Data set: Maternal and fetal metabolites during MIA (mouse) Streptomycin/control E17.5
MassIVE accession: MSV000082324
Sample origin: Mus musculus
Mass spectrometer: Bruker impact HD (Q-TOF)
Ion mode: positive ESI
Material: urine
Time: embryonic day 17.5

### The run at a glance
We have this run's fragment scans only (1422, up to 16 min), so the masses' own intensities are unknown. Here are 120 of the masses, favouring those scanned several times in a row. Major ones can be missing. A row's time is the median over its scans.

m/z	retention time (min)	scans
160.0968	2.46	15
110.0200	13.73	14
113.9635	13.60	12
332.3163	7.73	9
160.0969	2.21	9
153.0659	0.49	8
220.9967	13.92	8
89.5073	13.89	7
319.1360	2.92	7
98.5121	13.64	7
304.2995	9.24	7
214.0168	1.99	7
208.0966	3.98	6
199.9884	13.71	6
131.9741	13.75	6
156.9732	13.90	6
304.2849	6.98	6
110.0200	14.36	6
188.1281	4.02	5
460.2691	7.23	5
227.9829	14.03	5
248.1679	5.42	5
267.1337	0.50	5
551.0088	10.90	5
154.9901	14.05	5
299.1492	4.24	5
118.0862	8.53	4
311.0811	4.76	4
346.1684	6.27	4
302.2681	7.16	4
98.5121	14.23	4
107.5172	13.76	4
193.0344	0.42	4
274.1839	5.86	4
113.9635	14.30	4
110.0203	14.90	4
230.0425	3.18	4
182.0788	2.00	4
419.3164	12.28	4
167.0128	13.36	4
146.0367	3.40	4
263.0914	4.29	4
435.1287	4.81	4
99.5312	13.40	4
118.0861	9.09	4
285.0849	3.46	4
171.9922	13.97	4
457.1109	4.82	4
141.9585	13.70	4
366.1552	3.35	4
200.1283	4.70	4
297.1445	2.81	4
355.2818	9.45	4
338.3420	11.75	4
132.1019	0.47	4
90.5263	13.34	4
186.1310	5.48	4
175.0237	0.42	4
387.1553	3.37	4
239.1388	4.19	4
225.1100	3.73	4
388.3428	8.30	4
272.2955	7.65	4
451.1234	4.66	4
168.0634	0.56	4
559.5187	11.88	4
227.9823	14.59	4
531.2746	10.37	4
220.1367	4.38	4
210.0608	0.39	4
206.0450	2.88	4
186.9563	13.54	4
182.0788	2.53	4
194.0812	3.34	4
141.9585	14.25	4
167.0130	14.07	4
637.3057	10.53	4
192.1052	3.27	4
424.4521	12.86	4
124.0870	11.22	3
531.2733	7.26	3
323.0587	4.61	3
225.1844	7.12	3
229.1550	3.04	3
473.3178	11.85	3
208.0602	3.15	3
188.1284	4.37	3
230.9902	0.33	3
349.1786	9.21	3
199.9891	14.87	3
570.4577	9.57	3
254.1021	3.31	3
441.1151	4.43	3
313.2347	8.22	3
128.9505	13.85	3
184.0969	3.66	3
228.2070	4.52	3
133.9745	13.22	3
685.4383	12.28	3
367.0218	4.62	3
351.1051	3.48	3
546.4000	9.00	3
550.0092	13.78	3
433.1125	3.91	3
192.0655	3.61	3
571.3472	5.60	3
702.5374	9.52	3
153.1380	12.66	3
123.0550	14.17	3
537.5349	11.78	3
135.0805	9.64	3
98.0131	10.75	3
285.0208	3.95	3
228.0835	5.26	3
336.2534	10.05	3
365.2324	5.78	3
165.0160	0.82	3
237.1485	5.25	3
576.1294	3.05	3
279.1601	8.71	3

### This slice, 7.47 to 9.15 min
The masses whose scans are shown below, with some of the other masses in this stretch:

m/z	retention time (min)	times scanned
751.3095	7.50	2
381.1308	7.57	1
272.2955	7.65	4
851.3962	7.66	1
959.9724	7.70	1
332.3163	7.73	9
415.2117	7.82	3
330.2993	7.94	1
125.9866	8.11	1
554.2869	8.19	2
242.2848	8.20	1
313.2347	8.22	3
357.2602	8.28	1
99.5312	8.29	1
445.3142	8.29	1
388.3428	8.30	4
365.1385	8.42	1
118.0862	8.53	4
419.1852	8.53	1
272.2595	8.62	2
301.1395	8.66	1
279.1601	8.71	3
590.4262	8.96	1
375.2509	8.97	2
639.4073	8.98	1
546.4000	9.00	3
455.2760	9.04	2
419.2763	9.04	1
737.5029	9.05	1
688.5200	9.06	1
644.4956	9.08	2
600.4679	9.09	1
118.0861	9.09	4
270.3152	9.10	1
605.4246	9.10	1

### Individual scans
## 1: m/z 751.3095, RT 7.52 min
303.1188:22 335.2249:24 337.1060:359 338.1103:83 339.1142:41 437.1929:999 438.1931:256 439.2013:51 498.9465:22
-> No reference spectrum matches. Tentative formulas, best first: C40H51N2O8S2+ 0.23.

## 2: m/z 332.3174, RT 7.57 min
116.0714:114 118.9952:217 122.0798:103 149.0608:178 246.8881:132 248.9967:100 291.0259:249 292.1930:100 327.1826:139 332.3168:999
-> Tentative composition C19H42NO3+. A better scan would help confirm this.

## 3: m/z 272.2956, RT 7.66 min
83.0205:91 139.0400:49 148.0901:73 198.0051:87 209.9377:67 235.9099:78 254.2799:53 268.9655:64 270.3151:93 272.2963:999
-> Tentative composition C17H38NO+. A better scan would help confirm this.

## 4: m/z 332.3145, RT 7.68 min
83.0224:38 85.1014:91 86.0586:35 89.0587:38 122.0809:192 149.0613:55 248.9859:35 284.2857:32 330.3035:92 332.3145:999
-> Tentative composition C19H42NO3+. A better scan would help confirm this.

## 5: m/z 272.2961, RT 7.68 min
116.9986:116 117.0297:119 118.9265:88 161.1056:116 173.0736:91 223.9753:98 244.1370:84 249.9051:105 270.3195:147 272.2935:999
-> Tentative composition C17H38NO+. A better scan would help confirm this.

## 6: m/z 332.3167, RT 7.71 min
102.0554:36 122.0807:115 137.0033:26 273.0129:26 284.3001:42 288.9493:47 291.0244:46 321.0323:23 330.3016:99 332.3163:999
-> The ion is C19H42NO3+. A better scan would help confirm this.

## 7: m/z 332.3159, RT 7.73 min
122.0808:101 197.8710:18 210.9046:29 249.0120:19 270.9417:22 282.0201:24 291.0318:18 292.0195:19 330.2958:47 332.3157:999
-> The ion is C19H42NO3+. A better scan would help confirm this.

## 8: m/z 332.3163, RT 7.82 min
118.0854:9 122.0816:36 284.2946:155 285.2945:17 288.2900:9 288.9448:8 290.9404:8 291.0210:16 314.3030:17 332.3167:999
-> Tentative composition C19H42NO3+. A better scan would help confirm this.
Assigned peaks: 332.3167 = C19H42NO3+ precursor | 288.2900 = C17H38NO2+ (C2H4O lost) | 284.2946 = C18H38NO+ (CH4O2 lost) | 122.0816 = C4H12NO3+ | 118.0854 = C5H12NO2+

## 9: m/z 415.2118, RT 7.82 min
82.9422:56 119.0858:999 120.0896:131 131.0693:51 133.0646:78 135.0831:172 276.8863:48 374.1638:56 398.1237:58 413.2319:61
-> Likely formula C24H30O6 ([M+H]+, ion C24H31O6+).
Assigned peaks: 133.0646 = C9H9O+ | 131.0693 = C6H11O3+ | 119.0858 = C9H11+

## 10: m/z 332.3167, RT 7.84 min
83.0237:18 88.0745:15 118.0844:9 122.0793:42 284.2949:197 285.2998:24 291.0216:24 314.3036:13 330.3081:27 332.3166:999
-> Tentative composition C19H42NO3+. A better scan would help confirm this.
Assigned peaks: 332.3166 = C19H42NO3+ precursor | 314.3036 = C19H40NO2+ (H2O lost) | 284.2949 = C18H38NO+ (CH4O2 lost)

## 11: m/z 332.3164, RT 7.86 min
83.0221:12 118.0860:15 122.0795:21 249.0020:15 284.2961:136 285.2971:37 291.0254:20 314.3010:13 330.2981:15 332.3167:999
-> Tentative composition C19H42NO3+.
Assigned peaks: 332.3167 = C19H42NO3+ precursor | 284.2961 = C18H38NO+ (CH4O2 lost) | 118.0860 = C5H12NO2+

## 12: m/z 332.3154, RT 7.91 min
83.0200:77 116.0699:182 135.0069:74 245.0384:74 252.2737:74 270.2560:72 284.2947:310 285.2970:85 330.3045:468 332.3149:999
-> Tentative composition C19H42NO3+. A better scan would help confirm this.

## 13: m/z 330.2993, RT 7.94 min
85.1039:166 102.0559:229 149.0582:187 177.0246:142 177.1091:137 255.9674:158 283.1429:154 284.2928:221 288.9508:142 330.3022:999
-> Tentative composition C19H40NO3+.

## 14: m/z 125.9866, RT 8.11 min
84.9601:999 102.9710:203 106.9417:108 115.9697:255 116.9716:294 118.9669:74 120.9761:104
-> Likely inorganic or metal-containing ion.

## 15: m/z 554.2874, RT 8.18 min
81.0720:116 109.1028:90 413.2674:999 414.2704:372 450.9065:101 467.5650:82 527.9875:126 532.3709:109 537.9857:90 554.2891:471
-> Tentative composition C26H46NNaO8P+.
Assigned peaks: 554.2891 = C26H46NNaO8P+ precursor | 109.1028 = C8H13+

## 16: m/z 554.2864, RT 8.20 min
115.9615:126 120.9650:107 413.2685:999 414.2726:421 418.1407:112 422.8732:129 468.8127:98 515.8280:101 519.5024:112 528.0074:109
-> Tentative composition C26H46NNaO8P+.

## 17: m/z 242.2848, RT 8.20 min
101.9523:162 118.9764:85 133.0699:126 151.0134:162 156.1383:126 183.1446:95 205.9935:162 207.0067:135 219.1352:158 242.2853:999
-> Tentative composition C16H36N+. Some main peaks are unassigned, so the spectrum may be mixed.

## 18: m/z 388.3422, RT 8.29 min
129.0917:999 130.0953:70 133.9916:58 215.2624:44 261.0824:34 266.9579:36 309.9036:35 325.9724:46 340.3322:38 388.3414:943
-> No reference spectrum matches. Tentative formulas, best first: C22H46NO4+ 0.11.

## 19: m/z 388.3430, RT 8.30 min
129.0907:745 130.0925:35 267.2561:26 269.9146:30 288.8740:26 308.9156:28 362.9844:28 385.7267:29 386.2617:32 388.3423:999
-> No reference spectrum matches. Tentative formulas, best first: C22H46NO4+ 0.19.

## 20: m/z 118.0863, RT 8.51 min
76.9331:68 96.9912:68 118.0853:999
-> Tentative composition C5H12NO2+.

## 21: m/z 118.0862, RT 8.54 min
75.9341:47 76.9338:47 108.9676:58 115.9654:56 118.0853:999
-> The ion is C5H12NO2+.

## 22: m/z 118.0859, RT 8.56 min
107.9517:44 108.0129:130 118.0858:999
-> Tentative composition C5H12NO2+. A better scan would help confirm this.

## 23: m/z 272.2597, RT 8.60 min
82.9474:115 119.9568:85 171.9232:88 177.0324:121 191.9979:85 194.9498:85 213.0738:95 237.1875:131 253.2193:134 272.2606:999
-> Tentative composition C16H34NO2+. A better scan would help confirm this.

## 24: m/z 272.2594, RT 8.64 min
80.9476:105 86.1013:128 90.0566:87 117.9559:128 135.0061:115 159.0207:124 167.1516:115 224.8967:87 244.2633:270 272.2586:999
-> Tentative composition C16H34NO2+.

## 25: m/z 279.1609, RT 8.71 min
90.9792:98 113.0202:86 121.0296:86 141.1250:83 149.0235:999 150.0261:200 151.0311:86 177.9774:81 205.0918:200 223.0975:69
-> Likely formula C16H22O4 ([M+H]+, ion C16H23O4+). A better scan would help confirm this.
Assigned peaks: 223.0975 = C12H15O4+ (C4H8 lost) | 149.0235 = C8H5O3+ (C8H18O lost) | 121.0296 = C7H5O2+ (C9H18O2 lost)

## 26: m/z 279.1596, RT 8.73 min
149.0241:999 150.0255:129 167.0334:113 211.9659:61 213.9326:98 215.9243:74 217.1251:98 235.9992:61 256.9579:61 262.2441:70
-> Likely formula C16H22O4 ([M+H]+, ion C16H23O4+).
Assigned peaks: 167.0334 = C8H7O4+ (C8H16 lost) | 149.0241 = C8H5O3+ (C8H18O lost)

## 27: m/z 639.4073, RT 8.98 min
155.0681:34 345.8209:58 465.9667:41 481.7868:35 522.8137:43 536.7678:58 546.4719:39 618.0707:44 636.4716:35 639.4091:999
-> Tentative composition C33H60NaO10+. Another ion of the same compound would help confirm this.

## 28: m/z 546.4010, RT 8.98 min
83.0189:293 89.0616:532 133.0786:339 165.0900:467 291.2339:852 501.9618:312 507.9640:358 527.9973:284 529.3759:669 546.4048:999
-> Tentative composition C29H56NO8+. Some main peaks are unassigned, so the spectrum may be mixed.

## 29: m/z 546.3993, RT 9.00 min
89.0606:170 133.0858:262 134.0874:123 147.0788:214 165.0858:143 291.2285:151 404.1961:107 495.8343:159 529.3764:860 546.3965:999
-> Tentative composition C29H56NO8+. A better scan would help confirm this.

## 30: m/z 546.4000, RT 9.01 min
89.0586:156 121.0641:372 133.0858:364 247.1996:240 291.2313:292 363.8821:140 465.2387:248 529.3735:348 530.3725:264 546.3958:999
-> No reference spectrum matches. Tentative formulas, best first: C29H56NO8+ 0.50. Losses from the precursor: NH3 to 529.3735. Low-mass fragments fit 89.0586 C4H9O2+. Often a marker: 89.0586 (polyethylene glycol unit); isomers are possible.

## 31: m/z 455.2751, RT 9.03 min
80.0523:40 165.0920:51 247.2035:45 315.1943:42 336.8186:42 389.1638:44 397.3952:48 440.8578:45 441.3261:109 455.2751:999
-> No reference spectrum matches. No formula scored well.

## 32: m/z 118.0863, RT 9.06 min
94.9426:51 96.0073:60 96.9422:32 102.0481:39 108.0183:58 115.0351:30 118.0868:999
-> The ion is C5H12NO2+.

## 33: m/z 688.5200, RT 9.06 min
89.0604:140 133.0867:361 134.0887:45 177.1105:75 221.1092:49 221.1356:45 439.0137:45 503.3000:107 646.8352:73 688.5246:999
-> Tentative composition C34H74NO12+.

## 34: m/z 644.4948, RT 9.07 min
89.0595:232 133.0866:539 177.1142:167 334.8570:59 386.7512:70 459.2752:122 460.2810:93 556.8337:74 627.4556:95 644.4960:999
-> Tentative composition C32H70NO11+.
Assigned peaks: 644.4960 = C32H70NO11+ precursor | 133.0866 = C6H13O3+ | 89.0595 = C4H9O2+

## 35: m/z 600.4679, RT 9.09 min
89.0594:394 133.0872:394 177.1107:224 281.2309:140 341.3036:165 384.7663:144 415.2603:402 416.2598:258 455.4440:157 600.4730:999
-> The ion is C30H66NO10+.

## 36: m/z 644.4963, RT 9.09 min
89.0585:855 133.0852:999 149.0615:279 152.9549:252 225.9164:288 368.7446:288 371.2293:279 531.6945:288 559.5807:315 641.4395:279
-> Tentative composition C32H70NO11+. Some main peaks are unassigned, so the spectrum may be mixed.

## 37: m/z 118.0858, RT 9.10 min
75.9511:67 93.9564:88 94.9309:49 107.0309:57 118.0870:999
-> Tentative composition C5H12NO2+.

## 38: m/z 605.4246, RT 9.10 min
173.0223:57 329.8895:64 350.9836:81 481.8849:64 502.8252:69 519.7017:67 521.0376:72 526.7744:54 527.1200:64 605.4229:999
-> The ion is C30H62NaO10+. Another ion of the same compound would help confirm this.

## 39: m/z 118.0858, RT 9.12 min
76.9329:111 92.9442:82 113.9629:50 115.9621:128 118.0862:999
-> Tentative composition C5H12NO2+.

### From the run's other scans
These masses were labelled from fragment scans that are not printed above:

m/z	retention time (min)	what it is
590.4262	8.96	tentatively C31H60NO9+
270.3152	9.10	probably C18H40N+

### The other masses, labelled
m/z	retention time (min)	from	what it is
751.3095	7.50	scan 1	not assigned
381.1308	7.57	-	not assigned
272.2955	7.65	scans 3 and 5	tentatively C17H38NO+
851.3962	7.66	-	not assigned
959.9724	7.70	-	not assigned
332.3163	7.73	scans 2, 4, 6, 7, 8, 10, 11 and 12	tentatively C19H42NO3+
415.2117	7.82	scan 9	probably C24H30O6 [M+H]+
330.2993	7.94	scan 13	tentatively C19H40NO3+
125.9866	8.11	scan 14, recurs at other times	probably an inorganic or metal-containing ion (perhaps background, or a peak's tail)
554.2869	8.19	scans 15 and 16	tentatively C26H46NNaO8P+
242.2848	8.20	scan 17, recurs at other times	tentatively C16H36N+ (the spectrum may be mixed) (perhaps background, or a peak's tail)
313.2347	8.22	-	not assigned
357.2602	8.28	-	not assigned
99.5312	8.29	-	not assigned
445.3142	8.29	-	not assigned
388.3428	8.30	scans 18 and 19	not assigned
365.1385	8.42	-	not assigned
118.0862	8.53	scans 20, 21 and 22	tentatively C5H12NO2+
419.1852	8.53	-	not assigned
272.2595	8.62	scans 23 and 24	tentatively C16H34NO2+
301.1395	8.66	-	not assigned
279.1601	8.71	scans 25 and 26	probably C16H22O4 [M+H]+
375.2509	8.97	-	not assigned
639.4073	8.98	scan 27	tentatively C33H60NaO10+
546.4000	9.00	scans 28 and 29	tentatively C29H56NO8+ (the spectrum may be mixed)
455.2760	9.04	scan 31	not assigned
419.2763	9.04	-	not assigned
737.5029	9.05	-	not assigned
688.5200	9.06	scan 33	tentatively C34H74NO12+
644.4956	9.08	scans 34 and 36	tentatively C32H70NO11+
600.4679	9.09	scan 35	probably C30H66NO10+
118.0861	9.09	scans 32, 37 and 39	probably C5H12NO2+
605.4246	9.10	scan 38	probably C30H62NaO10+